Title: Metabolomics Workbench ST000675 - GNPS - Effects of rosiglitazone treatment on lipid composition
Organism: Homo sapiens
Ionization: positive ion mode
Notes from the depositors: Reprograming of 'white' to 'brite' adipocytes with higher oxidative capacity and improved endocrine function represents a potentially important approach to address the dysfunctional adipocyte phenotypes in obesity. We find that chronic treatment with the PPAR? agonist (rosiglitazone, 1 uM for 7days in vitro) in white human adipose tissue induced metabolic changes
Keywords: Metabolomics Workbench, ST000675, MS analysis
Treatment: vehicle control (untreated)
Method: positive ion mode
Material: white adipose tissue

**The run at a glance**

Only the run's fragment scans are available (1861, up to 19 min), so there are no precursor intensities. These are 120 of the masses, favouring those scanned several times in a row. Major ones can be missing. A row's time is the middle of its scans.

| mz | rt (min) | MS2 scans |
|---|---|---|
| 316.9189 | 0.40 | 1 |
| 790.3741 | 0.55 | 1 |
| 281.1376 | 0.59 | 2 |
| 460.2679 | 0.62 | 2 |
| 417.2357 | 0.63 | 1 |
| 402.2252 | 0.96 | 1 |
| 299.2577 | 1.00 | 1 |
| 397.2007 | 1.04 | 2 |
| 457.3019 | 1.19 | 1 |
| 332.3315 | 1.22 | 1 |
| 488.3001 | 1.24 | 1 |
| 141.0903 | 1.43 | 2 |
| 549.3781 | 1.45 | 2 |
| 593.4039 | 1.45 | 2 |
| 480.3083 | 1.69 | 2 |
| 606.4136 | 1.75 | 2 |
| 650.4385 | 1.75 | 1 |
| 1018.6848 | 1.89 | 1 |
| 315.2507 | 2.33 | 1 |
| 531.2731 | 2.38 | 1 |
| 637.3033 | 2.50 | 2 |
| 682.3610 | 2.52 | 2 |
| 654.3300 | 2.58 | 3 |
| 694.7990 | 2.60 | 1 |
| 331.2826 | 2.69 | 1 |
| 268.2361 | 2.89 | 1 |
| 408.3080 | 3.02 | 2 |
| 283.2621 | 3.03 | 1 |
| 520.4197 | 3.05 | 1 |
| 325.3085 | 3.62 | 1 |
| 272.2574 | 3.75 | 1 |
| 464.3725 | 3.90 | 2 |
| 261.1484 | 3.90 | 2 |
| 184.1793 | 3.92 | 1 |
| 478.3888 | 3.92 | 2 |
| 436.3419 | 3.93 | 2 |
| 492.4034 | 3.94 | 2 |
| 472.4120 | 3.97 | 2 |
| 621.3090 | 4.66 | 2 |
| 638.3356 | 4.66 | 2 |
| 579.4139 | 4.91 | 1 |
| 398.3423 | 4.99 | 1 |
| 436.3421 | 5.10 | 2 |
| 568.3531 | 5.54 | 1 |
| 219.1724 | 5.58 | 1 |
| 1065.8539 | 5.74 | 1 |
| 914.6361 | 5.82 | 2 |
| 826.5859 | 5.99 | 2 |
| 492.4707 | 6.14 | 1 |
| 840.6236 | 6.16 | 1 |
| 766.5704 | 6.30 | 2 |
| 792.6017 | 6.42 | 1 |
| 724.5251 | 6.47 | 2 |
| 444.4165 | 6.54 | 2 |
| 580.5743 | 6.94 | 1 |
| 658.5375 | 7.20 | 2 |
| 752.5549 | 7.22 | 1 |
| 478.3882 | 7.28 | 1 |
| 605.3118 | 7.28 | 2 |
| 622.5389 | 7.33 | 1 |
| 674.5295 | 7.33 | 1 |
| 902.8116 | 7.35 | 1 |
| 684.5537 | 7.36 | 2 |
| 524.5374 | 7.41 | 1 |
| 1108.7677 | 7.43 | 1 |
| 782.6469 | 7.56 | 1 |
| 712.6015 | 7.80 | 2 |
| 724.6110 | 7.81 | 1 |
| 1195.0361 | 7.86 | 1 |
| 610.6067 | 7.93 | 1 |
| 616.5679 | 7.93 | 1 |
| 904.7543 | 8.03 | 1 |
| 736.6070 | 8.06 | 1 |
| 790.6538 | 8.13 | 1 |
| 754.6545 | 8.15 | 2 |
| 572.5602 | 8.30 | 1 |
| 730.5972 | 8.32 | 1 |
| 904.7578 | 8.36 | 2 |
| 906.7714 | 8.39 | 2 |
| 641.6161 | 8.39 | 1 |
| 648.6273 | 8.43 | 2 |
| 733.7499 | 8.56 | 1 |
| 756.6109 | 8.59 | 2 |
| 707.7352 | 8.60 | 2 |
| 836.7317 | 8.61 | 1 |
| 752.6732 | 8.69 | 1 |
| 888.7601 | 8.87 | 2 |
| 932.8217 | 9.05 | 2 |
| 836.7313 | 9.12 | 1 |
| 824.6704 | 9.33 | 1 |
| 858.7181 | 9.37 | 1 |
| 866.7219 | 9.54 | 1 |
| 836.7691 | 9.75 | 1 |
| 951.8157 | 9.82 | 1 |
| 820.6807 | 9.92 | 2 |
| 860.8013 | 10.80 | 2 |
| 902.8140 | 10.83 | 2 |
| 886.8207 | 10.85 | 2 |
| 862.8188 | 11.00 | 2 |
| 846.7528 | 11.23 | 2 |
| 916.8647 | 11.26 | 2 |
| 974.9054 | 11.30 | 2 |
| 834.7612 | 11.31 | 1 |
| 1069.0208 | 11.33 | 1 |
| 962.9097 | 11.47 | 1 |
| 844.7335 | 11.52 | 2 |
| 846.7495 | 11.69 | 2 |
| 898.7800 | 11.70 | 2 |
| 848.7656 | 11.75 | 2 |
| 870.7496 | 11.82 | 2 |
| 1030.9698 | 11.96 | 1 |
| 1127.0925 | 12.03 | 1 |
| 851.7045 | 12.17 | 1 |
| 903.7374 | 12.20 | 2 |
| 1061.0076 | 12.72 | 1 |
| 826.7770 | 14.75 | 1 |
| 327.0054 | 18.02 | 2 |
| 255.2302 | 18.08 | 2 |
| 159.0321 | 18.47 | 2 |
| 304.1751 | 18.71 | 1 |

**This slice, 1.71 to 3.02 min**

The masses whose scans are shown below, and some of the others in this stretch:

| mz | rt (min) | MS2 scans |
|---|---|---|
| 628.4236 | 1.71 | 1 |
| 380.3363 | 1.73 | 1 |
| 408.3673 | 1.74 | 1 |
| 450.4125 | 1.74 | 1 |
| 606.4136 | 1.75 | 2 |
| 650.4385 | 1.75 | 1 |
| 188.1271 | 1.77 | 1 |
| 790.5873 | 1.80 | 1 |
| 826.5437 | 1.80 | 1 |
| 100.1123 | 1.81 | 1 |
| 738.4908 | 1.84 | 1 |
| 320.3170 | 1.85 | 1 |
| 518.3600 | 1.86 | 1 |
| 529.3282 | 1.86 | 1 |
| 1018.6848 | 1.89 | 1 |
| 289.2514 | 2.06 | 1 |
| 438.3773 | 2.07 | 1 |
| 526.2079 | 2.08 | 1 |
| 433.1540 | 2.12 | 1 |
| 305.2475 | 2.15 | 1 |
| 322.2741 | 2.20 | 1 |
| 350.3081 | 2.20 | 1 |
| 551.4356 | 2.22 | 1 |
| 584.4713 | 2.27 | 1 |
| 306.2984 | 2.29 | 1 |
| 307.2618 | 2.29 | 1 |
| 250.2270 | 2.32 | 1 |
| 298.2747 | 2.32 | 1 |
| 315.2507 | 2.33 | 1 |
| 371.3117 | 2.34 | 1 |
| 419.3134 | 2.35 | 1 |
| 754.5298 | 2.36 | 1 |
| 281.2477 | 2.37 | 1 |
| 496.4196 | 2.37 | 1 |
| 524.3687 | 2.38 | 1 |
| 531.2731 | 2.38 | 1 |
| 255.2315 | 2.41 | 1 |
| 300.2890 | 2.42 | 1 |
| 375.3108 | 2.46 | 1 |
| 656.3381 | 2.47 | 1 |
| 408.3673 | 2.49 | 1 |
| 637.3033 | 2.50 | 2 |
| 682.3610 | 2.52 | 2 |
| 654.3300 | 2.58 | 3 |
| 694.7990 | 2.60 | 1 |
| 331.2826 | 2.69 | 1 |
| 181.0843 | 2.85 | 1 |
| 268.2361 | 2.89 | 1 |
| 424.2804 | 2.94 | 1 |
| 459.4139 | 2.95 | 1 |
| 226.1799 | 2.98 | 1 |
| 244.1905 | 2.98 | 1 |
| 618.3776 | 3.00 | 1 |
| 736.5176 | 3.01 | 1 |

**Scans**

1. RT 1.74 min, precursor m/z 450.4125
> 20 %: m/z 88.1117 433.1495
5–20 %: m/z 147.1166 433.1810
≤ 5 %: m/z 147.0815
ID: Small ions: 147.1166 C11H15+, 88.1117 C5H14N+. No formula scored well. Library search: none.

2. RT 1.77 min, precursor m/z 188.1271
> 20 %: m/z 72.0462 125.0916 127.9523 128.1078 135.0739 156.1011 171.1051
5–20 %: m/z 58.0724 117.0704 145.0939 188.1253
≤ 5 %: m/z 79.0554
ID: Tentative composition C9H18NO3+. The call may need more than this one scan.

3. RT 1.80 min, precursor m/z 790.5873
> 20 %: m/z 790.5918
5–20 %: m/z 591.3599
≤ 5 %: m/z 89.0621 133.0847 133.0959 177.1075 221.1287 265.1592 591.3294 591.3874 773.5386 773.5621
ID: Tentative composition C39H84NO14+. The call may need more than this one scan.
Fragment ions: 790.5918 = precursor | 773.5621 = C39H81O14+ | 591.3599 = C26H55O14+ | 265.1592 = C19H21O+ | 133.0847 = C6H13O3+
Possible structures for C39H80O14 [M+NH4]+ (probability): CCCCCCCCCCCCCOCCOCCOCCOCCOCCOCCOCCOCCOCCOCCOCCOCCOCCO: 0.12 | none of these: 0.88

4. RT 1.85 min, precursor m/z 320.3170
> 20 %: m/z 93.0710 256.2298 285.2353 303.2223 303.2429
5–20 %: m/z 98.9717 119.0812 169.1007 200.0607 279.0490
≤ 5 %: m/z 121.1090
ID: Small ions: 93.0710 C7H9+. No formula scored well. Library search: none.

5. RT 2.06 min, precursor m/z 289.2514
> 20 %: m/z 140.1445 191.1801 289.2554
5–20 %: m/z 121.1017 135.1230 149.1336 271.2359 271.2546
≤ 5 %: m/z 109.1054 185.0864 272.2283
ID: Tentative composition C20H33O+.
Fragment ions: 289.2554 = precursor | 191.1801 = C14H23+ | 121.1017 = C9H13+

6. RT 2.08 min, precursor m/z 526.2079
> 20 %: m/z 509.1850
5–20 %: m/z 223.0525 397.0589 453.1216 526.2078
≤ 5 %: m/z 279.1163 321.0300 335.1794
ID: Neutral losses: NH3 to 509.1850. Tentative formulas, best first: C32H29N3NaO3+ 0.08. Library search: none.

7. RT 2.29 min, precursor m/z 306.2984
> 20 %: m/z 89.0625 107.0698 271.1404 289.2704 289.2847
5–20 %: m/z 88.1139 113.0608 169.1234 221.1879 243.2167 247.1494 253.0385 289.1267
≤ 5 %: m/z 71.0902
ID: Small ions: 107.0698 C4H11O3+. No formula scored well. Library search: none.

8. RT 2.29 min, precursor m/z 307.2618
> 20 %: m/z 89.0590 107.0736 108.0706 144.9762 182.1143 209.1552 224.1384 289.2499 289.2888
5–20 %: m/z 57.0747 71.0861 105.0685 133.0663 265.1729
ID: Small ions: 89.0590 C4H9O2+, 71.0861 C5H11+. No formula scored well. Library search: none.

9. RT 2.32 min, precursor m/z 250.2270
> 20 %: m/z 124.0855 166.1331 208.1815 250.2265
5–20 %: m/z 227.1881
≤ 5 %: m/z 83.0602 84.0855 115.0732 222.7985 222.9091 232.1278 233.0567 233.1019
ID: Neutral losses: C3H6 to 208.1815. Small ions: 83.0602 C4H7N2+. No formula scored well. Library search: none.

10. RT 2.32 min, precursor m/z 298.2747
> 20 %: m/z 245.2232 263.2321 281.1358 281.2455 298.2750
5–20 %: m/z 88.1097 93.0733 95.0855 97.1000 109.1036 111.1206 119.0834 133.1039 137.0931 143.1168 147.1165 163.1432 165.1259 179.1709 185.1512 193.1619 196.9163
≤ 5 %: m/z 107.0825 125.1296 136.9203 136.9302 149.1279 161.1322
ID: Tentative composition C18H36NO2+. Some main peaks are unassigned, so the spectrum may be mixed.

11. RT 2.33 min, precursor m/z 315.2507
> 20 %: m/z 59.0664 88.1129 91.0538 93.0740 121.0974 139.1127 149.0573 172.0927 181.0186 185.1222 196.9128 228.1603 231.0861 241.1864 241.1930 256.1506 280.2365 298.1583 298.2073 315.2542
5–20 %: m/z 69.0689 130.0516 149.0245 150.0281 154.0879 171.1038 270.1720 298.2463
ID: Tentative composition C18H35O4+. Some main peaks are unassigned, so the spectrum may be mixed.

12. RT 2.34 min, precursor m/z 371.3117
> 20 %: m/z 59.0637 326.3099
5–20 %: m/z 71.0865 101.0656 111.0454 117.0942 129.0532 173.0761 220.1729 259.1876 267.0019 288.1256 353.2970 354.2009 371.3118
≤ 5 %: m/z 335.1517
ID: Tentative composition C22H43O4+. A better scan would help confirm this.

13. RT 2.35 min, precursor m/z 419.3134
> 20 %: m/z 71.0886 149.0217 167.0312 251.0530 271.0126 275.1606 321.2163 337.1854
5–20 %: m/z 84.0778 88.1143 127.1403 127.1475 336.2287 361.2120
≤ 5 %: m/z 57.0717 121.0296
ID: Ion C26H43O4+, likely [M+H]+ of C26H42O4; structure open.

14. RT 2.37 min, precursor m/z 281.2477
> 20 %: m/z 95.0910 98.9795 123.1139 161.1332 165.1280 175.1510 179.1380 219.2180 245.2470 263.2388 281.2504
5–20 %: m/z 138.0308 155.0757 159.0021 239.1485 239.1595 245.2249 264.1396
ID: Tentative composition C18H33O2+.

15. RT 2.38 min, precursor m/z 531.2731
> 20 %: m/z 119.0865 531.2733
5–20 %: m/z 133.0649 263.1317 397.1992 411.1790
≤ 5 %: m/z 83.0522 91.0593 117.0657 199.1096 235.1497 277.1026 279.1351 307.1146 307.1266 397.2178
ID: Tentative composition C33H39O6+. This ion alone may not settle the call.
Fragment ions: 531.2733 = precursor | 411.1790 = C24H27O6+ | 397.2178 = C28H29O2+ | 397.1992 = C24H29O5+ | 277.1026 = C22H13+ | 235.1497 = C18H19+ | 133.0649 = C9H9O+ | 119.0865 = C9H11+

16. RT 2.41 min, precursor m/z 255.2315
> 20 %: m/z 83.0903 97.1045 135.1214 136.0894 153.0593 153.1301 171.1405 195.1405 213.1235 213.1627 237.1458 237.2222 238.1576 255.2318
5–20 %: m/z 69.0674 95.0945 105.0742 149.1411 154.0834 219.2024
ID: Ion C16H31O2+, likely [M+H]+ of C16H30O2; structure open.

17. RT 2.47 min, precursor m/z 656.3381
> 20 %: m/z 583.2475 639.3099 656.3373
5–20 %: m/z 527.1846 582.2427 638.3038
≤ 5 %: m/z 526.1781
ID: Neutral losses: NH3 to 639.3099. Tentative formulas, best first: C34H51NNaO10+ 0.41; C37H48F2NO7+ 0.10. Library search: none.

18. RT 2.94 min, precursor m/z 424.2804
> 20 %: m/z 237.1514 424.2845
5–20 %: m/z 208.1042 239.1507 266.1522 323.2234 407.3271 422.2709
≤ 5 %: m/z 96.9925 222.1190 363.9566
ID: Tentative formulas, best first: C27H38NO3+ 0.16. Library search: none.

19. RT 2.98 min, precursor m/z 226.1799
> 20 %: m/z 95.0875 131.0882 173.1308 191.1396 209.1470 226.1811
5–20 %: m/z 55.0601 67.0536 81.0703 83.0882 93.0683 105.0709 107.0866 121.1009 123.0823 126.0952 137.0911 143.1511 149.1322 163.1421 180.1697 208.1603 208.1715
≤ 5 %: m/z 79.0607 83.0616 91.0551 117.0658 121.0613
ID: Composition C13H24NO2+; not identified further. This ion alone may not settle the call.

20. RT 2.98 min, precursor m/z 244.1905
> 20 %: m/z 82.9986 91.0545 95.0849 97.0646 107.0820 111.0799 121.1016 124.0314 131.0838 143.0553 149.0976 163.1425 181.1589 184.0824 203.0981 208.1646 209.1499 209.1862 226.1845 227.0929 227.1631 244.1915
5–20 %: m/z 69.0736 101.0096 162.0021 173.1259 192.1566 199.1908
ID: Composition C13H26NO3+; not identified further. Some main peaks are unassigned, so the spectrum may be mixed.

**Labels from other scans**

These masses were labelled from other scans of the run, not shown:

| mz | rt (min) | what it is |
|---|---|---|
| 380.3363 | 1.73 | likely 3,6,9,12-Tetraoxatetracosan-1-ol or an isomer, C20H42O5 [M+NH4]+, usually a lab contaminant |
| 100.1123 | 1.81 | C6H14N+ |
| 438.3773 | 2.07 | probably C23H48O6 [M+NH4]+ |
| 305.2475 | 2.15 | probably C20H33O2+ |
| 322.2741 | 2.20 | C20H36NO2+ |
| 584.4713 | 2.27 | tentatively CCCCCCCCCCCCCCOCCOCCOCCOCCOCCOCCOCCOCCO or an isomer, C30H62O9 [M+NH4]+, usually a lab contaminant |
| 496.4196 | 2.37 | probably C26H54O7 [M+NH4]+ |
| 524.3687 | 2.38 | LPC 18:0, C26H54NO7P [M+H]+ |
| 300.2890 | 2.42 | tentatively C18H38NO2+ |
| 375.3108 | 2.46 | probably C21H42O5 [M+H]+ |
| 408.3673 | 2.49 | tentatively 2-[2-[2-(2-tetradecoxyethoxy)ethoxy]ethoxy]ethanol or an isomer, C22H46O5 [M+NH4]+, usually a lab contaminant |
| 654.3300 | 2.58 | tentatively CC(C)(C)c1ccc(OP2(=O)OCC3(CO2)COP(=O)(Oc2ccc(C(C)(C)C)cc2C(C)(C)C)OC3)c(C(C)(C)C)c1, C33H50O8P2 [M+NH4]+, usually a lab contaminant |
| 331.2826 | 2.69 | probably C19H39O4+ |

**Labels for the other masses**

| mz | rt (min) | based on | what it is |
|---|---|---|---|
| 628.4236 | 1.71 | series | likely a PEG-type polymer or detergent, in a series 44.026 Da apart in neutral mass |
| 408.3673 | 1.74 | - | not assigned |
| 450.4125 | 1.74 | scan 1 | not assigned |
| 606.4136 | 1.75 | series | likely a PEG-type polymer or detergent, in a series 44.026 Da apart in neutral mass |
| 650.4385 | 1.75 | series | likely a PEG-type polymer or detergent, in a series 44.026 Da apart in neutral mass |
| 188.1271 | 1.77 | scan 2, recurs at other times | tentatively C9H18NO3+ (perhaps background, or a peak's tail) |
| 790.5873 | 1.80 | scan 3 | tentatively C39H84NO14+ |
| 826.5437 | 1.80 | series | likely a PEG-type polymer or detergent, in a series 44.026 Da apart in neutral mass |
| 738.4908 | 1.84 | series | likely a PEG-type polymer or detergent, in a series 44.026 Da apart in neutral mass |
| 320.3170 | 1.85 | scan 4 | not assigned |
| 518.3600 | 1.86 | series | likely a PEG-type polymer or detergent, in a series 44.026 Da apart in neutral mass |
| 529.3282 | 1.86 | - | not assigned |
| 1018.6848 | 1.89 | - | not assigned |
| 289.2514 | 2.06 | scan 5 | tentatively C20H33O+ |
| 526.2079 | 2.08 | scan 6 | not assigned |
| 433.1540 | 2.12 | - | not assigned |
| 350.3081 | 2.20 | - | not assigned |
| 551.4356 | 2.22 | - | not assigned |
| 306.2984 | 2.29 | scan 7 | not assigned |
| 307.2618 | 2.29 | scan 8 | not assigned |
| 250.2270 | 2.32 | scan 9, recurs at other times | not assigned (perhaps background, or a peak's tail) |
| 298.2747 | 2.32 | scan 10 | tentatively C18H36NO2+ (the spectrum may be mixed) |
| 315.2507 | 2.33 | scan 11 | tentatively C18H35O4+ (the spectrum may be mixed) |
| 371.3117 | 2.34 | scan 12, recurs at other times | tentatively C22H43O4+ (perhaps background, or a peak's tail) |
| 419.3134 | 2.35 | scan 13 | probably C26H42O4 [M+H]+ |
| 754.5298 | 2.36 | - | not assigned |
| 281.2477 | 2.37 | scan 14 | tentatively C18H33O2+ |
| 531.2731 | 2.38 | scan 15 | tentatively C33H39O6+ |
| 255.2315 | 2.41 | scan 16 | probably C16H30O2 [M+H]+ |
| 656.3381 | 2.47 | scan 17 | not assigned |
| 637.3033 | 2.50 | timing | probably [M+H]+ of the molecule that gives 654.3300 (C33H50O8P2), usually a lab contaminant |
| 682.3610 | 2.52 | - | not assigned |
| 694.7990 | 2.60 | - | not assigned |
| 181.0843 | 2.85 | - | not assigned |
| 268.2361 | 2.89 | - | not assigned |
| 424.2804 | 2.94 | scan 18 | not assigned |
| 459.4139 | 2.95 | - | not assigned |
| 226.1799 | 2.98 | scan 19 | probably C13H24NO2+ |
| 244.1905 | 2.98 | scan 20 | probably C13H26NO3+ (the spectrum may be mixed) |
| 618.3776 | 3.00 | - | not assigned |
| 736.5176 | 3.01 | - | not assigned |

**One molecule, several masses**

- At 2.58 min, 2 masses probably come from one molecule, tentatively CC(C)(C)c1ccc(OP2(=O)OCC3(CO2)COP(=O)(Oc2ccc(C(C)(C)C)cc2C(C)(C)C)OC3)c(C(C)(C)C)c1 (C33H50O8P2), usually a lab contaminant: 654.3300 [M+NH4]+ and 637.3033 [M+H]+.